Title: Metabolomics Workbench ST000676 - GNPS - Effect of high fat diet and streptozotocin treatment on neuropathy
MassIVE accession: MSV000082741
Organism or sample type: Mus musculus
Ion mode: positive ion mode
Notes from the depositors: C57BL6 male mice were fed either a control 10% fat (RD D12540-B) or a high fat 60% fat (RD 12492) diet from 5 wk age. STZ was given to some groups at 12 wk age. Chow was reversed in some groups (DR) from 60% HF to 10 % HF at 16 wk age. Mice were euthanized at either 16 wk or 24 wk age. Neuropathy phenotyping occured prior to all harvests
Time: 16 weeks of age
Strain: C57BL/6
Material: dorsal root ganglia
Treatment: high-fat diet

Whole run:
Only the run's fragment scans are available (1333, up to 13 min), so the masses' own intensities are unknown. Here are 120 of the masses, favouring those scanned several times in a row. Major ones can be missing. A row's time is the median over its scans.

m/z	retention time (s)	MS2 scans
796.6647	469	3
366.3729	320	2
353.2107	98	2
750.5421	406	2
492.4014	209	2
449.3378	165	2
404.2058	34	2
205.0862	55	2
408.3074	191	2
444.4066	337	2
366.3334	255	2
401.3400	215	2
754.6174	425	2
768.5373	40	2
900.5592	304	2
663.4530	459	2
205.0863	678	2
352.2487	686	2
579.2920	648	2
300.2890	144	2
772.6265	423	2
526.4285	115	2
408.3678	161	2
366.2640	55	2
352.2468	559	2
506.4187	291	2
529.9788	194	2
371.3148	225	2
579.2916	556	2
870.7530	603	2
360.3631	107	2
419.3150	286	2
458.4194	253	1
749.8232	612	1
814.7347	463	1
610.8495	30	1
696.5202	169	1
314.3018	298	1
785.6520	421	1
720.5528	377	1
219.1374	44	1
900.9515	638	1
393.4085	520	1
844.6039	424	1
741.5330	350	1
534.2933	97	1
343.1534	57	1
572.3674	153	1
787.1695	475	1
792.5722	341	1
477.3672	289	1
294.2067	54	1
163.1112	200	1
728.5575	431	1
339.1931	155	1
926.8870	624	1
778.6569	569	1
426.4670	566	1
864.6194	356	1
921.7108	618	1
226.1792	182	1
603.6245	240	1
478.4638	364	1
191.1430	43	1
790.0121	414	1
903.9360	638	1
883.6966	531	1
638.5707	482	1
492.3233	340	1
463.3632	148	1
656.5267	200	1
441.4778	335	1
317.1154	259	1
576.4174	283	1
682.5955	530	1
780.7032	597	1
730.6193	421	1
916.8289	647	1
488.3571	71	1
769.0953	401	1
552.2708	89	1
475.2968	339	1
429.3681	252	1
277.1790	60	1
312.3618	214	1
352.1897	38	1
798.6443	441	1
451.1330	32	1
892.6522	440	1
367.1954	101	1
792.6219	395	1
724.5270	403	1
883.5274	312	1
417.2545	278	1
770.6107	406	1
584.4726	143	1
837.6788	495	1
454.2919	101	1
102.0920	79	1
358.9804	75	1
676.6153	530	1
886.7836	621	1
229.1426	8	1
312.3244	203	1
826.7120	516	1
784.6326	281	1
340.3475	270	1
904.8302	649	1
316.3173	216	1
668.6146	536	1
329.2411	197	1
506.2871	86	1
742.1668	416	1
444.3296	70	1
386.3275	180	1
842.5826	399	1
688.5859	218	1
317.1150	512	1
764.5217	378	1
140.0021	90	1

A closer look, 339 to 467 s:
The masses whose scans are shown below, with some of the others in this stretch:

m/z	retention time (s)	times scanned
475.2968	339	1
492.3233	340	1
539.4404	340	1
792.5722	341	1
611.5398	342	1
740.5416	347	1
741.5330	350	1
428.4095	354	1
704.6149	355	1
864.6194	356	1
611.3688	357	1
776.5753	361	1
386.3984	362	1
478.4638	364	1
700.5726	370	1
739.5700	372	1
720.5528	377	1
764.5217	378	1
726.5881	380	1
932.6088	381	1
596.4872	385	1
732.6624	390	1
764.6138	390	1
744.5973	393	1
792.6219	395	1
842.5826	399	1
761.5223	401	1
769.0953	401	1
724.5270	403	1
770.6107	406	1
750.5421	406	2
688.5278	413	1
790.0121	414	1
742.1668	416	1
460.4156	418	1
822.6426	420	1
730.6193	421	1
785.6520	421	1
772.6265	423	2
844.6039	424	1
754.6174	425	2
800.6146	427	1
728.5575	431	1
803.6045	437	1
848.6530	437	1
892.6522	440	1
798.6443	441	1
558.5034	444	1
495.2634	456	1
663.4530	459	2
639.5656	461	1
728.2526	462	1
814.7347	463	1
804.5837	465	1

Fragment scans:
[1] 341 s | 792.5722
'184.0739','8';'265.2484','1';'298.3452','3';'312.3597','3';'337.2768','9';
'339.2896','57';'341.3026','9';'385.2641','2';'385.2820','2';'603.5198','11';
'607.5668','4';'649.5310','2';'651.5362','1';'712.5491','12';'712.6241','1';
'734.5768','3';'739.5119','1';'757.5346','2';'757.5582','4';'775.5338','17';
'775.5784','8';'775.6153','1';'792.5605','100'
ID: The ion is C42H83NO10P+.
Assigned peaks: 184.0739 C5H15NO4P+; 298.3452 C20H44N+; 337.2768 C24H35N+•; 339.2896 C21H39O3+; 603.5198 C35H71O7+; 607.5668 C39H75O4+; 712.5491 C37H79NO9P+

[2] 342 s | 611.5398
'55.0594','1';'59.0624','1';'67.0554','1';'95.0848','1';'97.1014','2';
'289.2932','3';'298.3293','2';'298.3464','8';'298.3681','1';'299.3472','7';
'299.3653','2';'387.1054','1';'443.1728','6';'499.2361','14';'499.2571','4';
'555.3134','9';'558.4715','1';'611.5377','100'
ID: By mass alone: 97.1014 C7H13+, 95.0848 C7H11+. Formula: undetermined. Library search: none.

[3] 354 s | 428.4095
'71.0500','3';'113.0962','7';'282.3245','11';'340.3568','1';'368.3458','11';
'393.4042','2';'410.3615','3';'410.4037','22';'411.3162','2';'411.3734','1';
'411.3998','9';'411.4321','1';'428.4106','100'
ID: Best ion formula, uncertain: C26H54NO3+.

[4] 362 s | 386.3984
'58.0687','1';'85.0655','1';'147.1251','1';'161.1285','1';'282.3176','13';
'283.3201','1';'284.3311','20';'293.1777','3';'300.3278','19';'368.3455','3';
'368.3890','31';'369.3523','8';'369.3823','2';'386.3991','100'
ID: The ion is C24H52NO2+.
Assigned peaks: 284.3311 C19H42N+; 300.3278 C19H42NO+; 368.3890 C24H50NO+; 386.3991 C24H52NO2+ (precursor)

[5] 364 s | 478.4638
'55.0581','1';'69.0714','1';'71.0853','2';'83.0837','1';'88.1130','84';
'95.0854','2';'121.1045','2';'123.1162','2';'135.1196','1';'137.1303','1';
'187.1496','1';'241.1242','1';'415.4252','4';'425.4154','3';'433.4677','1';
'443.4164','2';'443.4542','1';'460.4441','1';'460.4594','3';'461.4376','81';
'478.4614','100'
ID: Neutral losses: NH3 to 461.4376. By mass alone: 88.1130 C5H14N+. Formula: undetermined. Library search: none.

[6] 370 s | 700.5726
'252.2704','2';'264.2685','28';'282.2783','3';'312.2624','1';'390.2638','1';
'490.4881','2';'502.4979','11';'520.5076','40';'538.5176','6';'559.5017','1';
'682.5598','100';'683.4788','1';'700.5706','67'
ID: [M+H]+ of C40H77NO8. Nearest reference: HexCer 18:1;O2/16:0; the fit is partial.
Assigned peaks: 264.2685 C18H34N+; 282.2783 C18H36NO+; 502.4979 C34H64NO+; 520.5076 C34H66NO2+; 682.5598 C40H76NO7+; 700.5706 C40H78NO8+ (precursor)

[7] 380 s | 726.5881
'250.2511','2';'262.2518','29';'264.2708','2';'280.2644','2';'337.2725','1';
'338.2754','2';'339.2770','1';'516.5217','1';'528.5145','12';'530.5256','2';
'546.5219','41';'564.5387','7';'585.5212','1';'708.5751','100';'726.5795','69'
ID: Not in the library, but it fragments like HexCer 42:2;O2 offset by -84.0939 = -C6H12. Formula C42H79NO8, [M+H]+. Probably C6H12 fewer (shorter chain); the site is not known. The formula is firmer than the structure.
Assigned peaks: 262.2518 C18H32N+; 280.2644 C18H34NO+; 528.5145 C36H66NO+; 708.5751 C42H78NO7+; 726.5795 C42H80NO8+ (precursor)

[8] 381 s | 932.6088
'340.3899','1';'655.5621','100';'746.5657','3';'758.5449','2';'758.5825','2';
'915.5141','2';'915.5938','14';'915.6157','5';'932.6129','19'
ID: A weak lead: PI 40:5, C49H85O13P, [M+NH4]+. The selected precursor is its M+2 isotope peak.

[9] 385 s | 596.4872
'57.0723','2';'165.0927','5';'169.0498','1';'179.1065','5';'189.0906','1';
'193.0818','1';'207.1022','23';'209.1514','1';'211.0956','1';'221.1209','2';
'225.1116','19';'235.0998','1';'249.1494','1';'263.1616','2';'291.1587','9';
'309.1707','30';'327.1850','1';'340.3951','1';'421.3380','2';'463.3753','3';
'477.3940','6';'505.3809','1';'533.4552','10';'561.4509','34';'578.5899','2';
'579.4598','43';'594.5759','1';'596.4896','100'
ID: Best ion formula, uncertain: C35H66NO6+.
Assigned peaks: 179.1065 C11H15O2+; 207.1022 C12H15O3+; 225.1116 C12H17O4+; 291.1587 C17H23O4+; 309.1707 C17H25O5+; 477.3940 C30H53O4+; 533.4552 C34H61O4+; 561.4509 C35H61O5+; 579.4598 C35H63O6+; 596.4896 C35H66NO6+ (precursor)

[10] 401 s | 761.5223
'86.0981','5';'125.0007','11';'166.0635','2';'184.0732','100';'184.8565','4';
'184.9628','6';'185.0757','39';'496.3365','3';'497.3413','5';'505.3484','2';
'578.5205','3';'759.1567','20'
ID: Likely the lipid SM 38:8;O3 (C43H73N2O7P, [M+H]+).
Assigned peaks: 125.0007 C2H6O4P+; 184.0732 C5H15NO4P+

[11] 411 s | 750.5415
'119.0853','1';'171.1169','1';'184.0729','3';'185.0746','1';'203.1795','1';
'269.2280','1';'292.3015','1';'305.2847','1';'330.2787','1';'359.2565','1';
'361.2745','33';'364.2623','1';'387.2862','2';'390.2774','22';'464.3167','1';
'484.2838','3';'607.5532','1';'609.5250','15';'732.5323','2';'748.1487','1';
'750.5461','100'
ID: The ion is C43H77NO7P+. Class: Glycerophospholipids.
Assigned peaks: 184.0729 C5H15NO4P+; 292.3015 C20H38N+; 361.2745 C23H37O3+; 484.2838 C25H43NO6P+; 609.5250 C41H69O3+; 732.5323 C43H75NO6P+; 750.5461 C43H77NO7P+ (precursor)

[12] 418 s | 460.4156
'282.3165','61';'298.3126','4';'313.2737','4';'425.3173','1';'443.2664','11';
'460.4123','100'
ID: Best ion formula, uncertain: C30H54NO2+.
Possible structures for C30H50O2 [M+NH4]+ (probability): Betulin, C=C(C)C1CCC2(CO)CCC3(C)C(CCC4C5(C)CCC(O)C(C)(C)C5CCC43C)C12: 0.27; none of these: 0.73
Assigned peaks: 282.3165 C19H40N+; 460.4123 C30H54NO2+ (precursor)

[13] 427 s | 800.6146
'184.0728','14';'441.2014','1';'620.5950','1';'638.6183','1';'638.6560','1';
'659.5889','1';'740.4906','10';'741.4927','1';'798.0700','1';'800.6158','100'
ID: The ion is C45H87NO8P+. Class: Glycerophospholipids.
Assigned peaks: 184.0728 C5H15NO4P+; 620.5950 C40H78NO3+; 800.6158 C45H87NO8P+ (precursor)

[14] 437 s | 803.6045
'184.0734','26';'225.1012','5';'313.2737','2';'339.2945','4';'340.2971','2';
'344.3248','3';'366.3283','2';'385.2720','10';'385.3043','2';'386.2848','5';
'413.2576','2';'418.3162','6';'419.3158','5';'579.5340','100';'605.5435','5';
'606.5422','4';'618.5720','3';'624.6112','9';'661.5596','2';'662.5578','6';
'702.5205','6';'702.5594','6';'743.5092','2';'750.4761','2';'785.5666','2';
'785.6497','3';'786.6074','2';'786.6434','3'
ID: Best ion formula, uncertain: C46H84NaO9+. This ion alone may not settle the call.

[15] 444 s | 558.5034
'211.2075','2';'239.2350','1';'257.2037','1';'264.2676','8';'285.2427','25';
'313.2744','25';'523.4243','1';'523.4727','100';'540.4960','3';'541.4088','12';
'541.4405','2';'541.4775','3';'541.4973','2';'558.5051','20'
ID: Best ion formula, uncertain: C33H68NO5+.
Assigned peaks: 264.2676 C18H34N+; 285.2427 C17H33O3+; 313.2744 C19H37O3+; 523.4727 C33H63O4+; 558.5051 C33H68NO5+ (precursor)

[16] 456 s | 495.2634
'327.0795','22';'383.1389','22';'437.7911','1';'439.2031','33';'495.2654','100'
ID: The ion is C30H40O4P+. Class: Organic phosphoric acids and derivatives. Possibly formed in the source.
Assigned peaks: 327.0795 C18H16O4P+; 383.1389 C22H24O4P+; 439.2031 C26H32O4P+; 495.2654 C30H40O4P+ (precursor)

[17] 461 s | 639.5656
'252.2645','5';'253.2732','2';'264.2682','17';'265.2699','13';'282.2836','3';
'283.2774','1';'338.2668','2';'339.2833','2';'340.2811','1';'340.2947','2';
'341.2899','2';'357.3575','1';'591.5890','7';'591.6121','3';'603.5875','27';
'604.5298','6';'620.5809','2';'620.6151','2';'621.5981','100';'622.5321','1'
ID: Best ion formula, uncertain: C38H75N2O5+. This ion alone may not settle the call. Some main peaks are unassigned, so the spectrum may be mixed.

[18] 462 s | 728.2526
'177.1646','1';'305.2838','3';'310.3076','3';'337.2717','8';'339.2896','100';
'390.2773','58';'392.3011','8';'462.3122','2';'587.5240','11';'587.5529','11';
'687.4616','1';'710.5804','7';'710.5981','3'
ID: Tentative formulas, best first: C34H43NNaO15+, score 0.15. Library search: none.

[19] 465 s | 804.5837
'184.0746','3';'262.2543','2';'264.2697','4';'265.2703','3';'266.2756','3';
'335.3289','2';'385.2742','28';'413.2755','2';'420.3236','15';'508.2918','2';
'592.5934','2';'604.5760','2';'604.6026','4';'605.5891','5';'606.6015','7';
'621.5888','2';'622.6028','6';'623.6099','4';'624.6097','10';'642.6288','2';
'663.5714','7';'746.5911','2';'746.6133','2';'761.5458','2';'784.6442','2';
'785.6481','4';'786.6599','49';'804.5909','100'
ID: The ion is C47H83NO7P+.

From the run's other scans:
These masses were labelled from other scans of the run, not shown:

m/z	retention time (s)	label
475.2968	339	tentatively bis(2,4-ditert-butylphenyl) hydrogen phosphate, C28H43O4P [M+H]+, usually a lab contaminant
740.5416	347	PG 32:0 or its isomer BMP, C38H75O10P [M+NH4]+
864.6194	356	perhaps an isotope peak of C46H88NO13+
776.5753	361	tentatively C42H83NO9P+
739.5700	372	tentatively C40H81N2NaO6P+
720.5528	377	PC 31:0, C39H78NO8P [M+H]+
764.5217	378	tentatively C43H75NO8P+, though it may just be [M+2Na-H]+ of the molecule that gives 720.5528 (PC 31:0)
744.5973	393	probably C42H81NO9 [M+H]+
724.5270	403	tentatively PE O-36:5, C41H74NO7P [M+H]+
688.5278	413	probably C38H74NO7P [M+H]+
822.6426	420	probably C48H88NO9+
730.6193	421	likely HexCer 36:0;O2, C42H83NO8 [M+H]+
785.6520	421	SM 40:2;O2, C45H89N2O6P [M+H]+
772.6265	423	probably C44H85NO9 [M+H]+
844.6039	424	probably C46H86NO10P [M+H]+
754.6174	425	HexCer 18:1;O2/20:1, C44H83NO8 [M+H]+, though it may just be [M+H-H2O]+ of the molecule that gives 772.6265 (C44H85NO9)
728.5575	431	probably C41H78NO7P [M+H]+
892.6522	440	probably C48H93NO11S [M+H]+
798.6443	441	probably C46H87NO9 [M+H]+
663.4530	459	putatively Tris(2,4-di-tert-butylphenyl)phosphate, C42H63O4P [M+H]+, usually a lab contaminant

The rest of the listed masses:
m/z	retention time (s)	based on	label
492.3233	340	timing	probably [M+NH4]+ of the molecule that gives 475.2968 (C28H43O4P), usually a lab contaminant
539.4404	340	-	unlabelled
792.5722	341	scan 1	C42H83NO10P+
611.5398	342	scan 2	unlabelled
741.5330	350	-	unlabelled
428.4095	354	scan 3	tentatively C26H54NO3+
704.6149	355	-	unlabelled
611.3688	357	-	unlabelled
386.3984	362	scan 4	C24H52NO2+
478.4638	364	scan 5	unlabelled
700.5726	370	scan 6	tentatively HexCer 18:1;O2/16:0 or an isomer, C40H77NO8 [M+H]+
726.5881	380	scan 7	probably C42H79NO8 [M+H]+
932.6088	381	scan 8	perhaps an isotope peak of C49H89NO13P+
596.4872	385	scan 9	tentatively C35H66NO6+
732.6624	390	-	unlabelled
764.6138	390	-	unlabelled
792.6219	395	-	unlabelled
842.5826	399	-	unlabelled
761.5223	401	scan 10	likely SM 38:8;O3, C43H73N2O7P [M+H]+
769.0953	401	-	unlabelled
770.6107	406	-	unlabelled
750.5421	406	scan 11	C43H77NO7P+
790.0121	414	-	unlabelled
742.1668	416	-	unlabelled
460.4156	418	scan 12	tentatively C30H54NO2+
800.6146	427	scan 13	C45H87NO8P+
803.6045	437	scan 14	tentatively C46H84NaO9+
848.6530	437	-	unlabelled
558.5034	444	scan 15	tentatively C33H68NO5+
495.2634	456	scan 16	C30H40O4P+
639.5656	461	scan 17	tentatively C38H75N2O5+ (the spectrum may be mixed)
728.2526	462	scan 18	unlabelled
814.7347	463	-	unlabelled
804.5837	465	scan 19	probably C47H83NO7P+

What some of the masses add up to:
- At 339 s, 2 masses probably come from one molecule, tentatively bis(2,4-ditert-butylphenyl) hydrogen phosphate (C28H43O4P), usually a lab contaminant: 475.2968 [M+H]+ and 492.3233 [M+NH4]+.